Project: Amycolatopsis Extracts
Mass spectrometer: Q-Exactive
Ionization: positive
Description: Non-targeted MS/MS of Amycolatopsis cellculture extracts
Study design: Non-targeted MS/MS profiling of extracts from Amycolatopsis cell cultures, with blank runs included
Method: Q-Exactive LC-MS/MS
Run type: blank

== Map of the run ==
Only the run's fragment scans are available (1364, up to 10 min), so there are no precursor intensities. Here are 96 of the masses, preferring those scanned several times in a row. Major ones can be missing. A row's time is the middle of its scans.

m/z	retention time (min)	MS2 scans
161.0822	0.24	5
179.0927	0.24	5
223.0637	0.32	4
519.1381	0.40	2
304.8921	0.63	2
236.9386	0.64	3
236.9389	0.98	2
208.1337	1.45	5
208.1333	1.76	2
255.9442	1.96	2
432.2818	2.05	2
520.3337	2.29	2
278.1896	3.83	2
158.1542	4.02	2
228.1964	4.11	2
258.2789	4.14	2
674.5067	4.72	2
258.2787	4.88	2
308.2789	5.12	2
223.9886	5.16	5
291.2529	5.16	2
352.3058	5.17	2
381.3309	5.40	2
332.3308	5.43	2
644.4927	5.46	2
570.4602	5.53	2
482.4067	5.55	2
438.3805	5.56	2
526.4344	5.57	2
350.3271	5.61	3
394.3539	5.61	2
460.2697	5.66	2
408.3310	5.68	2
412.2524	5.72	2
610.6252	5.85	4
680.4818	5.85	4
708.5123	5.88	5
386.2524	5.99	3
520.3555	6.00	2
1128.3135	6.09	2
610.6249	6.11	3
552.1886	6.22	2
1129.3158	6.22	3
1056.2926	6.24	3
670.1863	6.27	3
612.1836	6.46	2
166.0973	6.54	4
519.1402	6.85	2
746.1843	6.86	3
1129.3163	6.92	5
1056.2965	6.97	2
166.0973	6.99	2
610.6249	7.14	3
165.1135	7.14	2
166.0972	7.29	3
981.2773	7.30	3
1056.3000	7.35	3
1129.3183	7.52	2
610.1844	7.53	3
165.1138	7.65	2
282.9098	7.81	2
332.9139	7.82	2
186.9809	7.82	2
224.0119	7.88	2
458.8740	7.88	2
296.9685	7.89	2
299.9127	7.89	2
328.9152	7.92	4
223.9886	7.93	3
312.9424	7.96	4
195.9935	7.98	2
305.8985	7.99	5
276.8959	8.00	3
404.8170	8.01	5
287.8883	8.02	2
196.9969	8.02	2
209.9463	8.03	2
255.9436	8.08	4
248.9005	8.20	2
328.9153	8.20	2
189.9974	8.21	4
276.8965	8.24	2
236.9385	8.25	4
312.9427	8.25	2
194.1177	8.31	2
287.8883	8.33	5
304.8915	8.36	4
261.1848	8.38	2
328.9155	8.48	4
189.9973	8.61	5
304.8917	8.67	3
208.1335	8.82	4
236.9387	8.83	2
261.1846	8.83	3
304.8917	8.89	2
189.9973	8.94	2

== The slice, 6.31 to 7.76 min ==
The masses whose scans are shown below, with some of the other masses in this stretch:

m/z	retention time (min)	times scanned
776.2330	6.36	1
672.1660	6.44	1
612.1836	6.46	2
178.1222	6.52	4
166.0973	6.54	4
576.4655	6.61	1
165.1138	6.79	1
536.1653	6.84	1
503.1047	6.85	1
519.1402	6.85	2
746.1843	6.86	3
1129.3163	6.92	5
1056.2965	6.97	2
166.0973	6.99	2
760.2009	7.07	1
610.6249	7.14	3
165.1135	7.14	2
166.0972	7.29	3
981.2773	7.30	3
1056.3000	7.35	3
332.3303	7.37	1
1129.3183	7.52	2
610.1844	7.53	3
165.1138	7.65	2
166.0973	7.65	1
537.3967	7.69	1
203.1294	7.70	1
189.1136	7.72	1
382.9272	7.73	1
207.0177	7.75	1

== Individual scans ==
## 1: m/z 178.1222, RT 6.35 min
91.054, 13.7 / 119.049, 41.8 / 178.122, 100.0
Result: Ion formula C11H16NO+; adduct and structure open. (p = 1.00).
Candidates for C11H16NO [M]+, with the chance of each:
  [(E)-2-(4-hydroxyphenyl)ethenyl]-trimethylazanium, C[N+](C)(C)C=Cc1ccc(O)cc1: 0.12
  trimethyl(phenacyl)azanium, C[N+](C)(C)CC(=O)c1ccccc1: 0.10
  trimethyl-(4-methylbenzoyl)azanium, Cc1ccc(C(=O)[N+](C)(C)C)cc1: 0.06
  (2-formylphenyl)methyl-trimethylazanium, C[N+](C)(C)Cc1ccccc1C=O: 0.05
  not listed: 0.67
Peaks:
  91.054: C7H7+ (loss of C4H9NO)
  119.049: C8H7O+ (loss of C3H9N)
  178.122: C11H16NO+ precursor

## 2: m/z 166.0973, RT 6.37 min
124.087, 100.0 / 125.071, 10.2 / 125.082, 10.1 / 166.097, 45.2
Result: C8H12N3O+; most likely C8H11N3O as [M+H]+. No structure assigned. (p = 0.88).
Candidates for C8H11N3O [M+H]+, with the chance of each:
  N-(2,5-dimethylpyrimidin-4-yl)acetamide, CC(=O)Nc1nc(C)ncc1C (in silico): 0.09
  CC(=O)Nc1cnc(C)nc1C (in silico): 0.04
  CC(=O)Nc1nc(C)cnc1C (in silico): 0.04
  not listed: 0.83
Peaks:
  124.087: C6H10N3+ (loss of C2H2O)
  125.071: C6H9N2O+ (loss of C2H3N)
  166.097: C8H12N3O+ precursor

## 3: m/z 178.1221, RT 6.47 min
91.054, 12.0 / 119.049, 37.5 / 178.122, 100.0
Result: Ion formula C11H16NO+; adduct and structure open. (p = 1.00).
Candidates for C11H16NO [M]+, with the chance of each:
  trimethyl(phenacyl)azanium, C[N+](C)(C)CC(=O)c1ccccc1: 0.15
  (2-formylphenyl)methyl-trimethylazanium, C[N+](C)(C)Cc1ccccc1C=O: 0.05
  not listed: 0.80
Peaks:
  91.054: C7H7+ (loss of C4H9NO)
  119.049: C8H7O+ (loss of C3H9N)
  178.122: C11H16NO+ precursor

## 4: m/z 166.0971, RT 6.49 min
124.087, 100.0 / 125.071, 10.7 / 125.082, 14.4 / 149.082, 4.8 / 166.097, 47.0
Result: C8H12N3O+; most likely C8H11N3O as [M+H]+. No structure assigned. (p = 0.89).
Candidates for C8H11N3O [M+H]+, with the chance of each:
  N-(2,5-dimethylpyrimidin-4-yl)acetamide, CC(=O)Nc1nc(C)ncc1C (in silico): 0.09
  CC(=O)Nc1cnc(C)nc1C (in silico): 0.04
  CC(=O)Nc1nc(C)cnc1C (in silico): 0.04
  not listed: 0.83
Peaks:
  124.087: C6H10N3+ (loss of C2H2O)
  125.071: C6H9N2O+ (loss of C2H3N)
  166.097: C8H12N3O+ precursor

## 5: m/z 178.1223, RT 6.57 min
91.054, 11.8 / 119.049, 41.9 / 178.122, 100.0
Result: Ion formula C11H16NO+; adduct and structure open. (p = 0.96).
Peaks:
  91.054: C7H7+ (loss of C4H9NO)
  119.049: C8H7O+ (loss of C3H9N)
  178.122: C11H16NO+ precursor

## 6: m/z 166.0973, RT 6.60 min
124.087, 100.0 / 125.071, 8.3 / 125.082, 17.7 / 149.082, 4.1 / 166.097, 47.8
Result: C8H12N3O+; most likely C8H11N3O as [M+H]+. No structure assigned. (p = 0.89).
Candidates for C8H11N3O [M+H]+, with the chance of each:
  N-(2,5-dimethylpyrimidin-4-yl)acetamide, CC(=O)Nc1nc(C)ncc1C (in silico): 0.09
  CC(=O)Nc1cnc(C)nc1C (in silico): 0.04
  CC(=O)Nc1nc(C)cnc1C (in silico): 0.04
  not listed: 0.83
Peaks:
  124.087: C6H10N3+ (loss of C2H2O)
  125.071: C6H9N2O+ (loss of C2H3N)
  166.097: C8H12N3O+ precursor

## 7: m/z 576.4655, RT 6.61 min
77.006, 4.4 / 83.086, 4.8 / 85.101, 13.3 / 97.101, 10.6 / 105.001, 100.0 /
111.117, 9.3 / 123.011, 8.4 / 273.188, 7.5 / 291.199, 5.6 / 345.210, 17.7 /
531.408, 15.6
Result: C32H66NO5S+; most likely C32H62O5S as [M+NH4]+. No structure assigned. (p = 0.95).
Peaks:
  77.006: C2H5OS+
  83.086: C6H11+
  85.101: C6H13+
  97.101: C7H13+
  105.001: C3H5O2S+
  111.117: C8H15+
  123.011: C3H7O3S+
  273.188: C15H29O2S+
  291.199: C15H31O3S+
  531.408: C30H59O5S+ (loss of C2H7N)

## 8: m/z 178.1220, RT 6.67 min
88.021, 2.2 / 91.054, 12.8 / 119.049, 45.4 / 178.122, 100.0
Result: Ion formula C11H16NO+; adduct and structure open. (p = 0.96).
Peaks:
  91.054: C7H7+ (loss of C4H9NO)
  119.049: C8H7O+ (loss of C3H9N)
  178.122: C11H16NO+ precursor

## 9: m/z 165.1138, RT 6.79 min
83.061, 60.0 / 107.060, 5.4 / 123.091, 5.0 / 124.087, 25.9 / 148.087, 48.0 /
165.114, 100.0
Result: Ion formula C8H13N4+; adduct and structure open. (p = 1.00).
Peaks:
  83.061: C4H7N2+ (loss of C4H6N2)
  107.060: C6H7N2+ (loss of C2H6N2)
  123.091: C7H11N2+ (loss of CH2N2)
  124.087: C6H10N3+ (loss of C2H3N)
  148.087: C8H10N3+ (loss of NH3)
  165.114: C8H13N4+ precursor

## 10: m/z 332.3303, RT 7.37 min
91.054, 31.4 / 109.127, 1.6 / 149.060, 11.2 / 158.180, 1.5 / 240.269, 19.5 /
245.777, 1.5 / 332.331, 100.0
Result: Ion formula C23H42N+; adduct and structure open. (p = 1.00). Likely class: Benzene and substituted derivatives.
Peaks:
  91.054: C7H7+
  240.269: C16H34N+ (loss of C7H8)
  332.331: C23H42N+ precursor

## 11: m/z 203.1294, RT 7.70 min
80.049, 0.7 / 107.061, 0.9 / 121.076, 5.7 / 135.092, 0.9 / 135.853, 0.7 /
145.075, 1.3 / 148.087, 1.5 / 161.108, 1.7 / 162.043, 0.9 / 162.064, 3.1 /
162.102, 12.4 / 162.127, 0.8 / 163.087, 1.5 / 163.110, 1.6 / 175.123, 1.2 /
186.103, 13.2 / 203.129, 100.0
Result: Best ion formula, uncertain: C11H15N4+. (p = 0.84).
Peaks:
  80.049: C5H6N+
  107.061: C6H7N2+ (loss of C5H8N2)
  121.076: C7H9N2+ (loss of C4H6N2)
  135.092: C8H11N2+ (loss of C3H4N2)
  145.075: C9H9N2+ (loss of C2H6N2)
  148.087: C8H10N3+ (loss of C3H5N)
  161.108: C10H13N2+ (loss of CH2N2)
  162.102: C9H12N3+ (loss of C2H3N)
  186.103: C11H12N3+ (loss of NH3)
  203.129: C11H15N4+ precursor

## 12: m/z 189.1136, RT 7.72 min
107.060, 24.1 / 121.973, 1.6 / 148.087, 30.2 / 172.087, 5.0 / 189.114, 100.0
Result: Ion formula C10H13N4+; adduct and structure open. (p = 0.99).
Peaks:
  107.060: C6H7N2+ (loss of C4H6N2)
  148.087: C8H10N3+ (loss of C2H3N)
  172.087: C10H10N3+ (loss of NH3)
  189.114: C10H13N4+ precursor

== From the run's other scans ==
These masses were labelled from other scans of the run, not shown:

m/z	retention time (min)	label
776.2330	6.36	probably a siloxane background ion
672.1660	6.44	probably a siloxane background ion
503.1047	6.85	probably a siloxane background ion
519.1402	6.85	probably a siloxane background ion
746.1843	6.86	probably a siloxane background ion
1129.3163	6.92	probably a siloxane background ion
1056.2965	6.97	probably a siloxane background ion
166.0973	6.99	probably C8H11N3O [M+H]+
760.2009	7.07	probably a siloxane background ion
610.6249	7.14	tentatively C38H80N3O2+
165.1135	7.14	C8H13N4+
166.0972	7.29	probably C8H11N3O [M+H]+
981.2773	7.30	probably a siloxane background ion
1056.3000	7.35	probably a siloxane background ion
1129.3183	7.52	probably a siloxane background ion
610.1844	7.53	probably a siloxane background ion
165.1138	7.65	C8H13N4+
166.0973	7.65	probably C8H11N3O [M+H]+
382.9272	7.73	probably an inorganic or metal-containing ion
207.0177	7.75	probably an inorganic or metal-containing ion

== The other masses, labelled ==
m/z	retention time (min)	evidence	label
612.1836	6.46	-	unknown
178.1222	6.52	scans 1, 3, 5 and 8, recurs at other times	C11H16NO+ (perhaps background, or a peak's tail)
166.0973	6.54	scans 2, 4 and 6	probably C8H11N3O [M+H]+
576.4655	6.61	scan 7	probably C32H62O5S [M+NH4]+
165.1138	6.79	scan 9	C8H13N4+
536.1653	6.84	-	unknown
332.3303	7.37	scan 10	C23H42N+
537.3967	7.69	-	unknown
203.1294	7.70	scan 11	tentatively C11H15N4+
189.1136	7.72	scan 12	C10H13N4+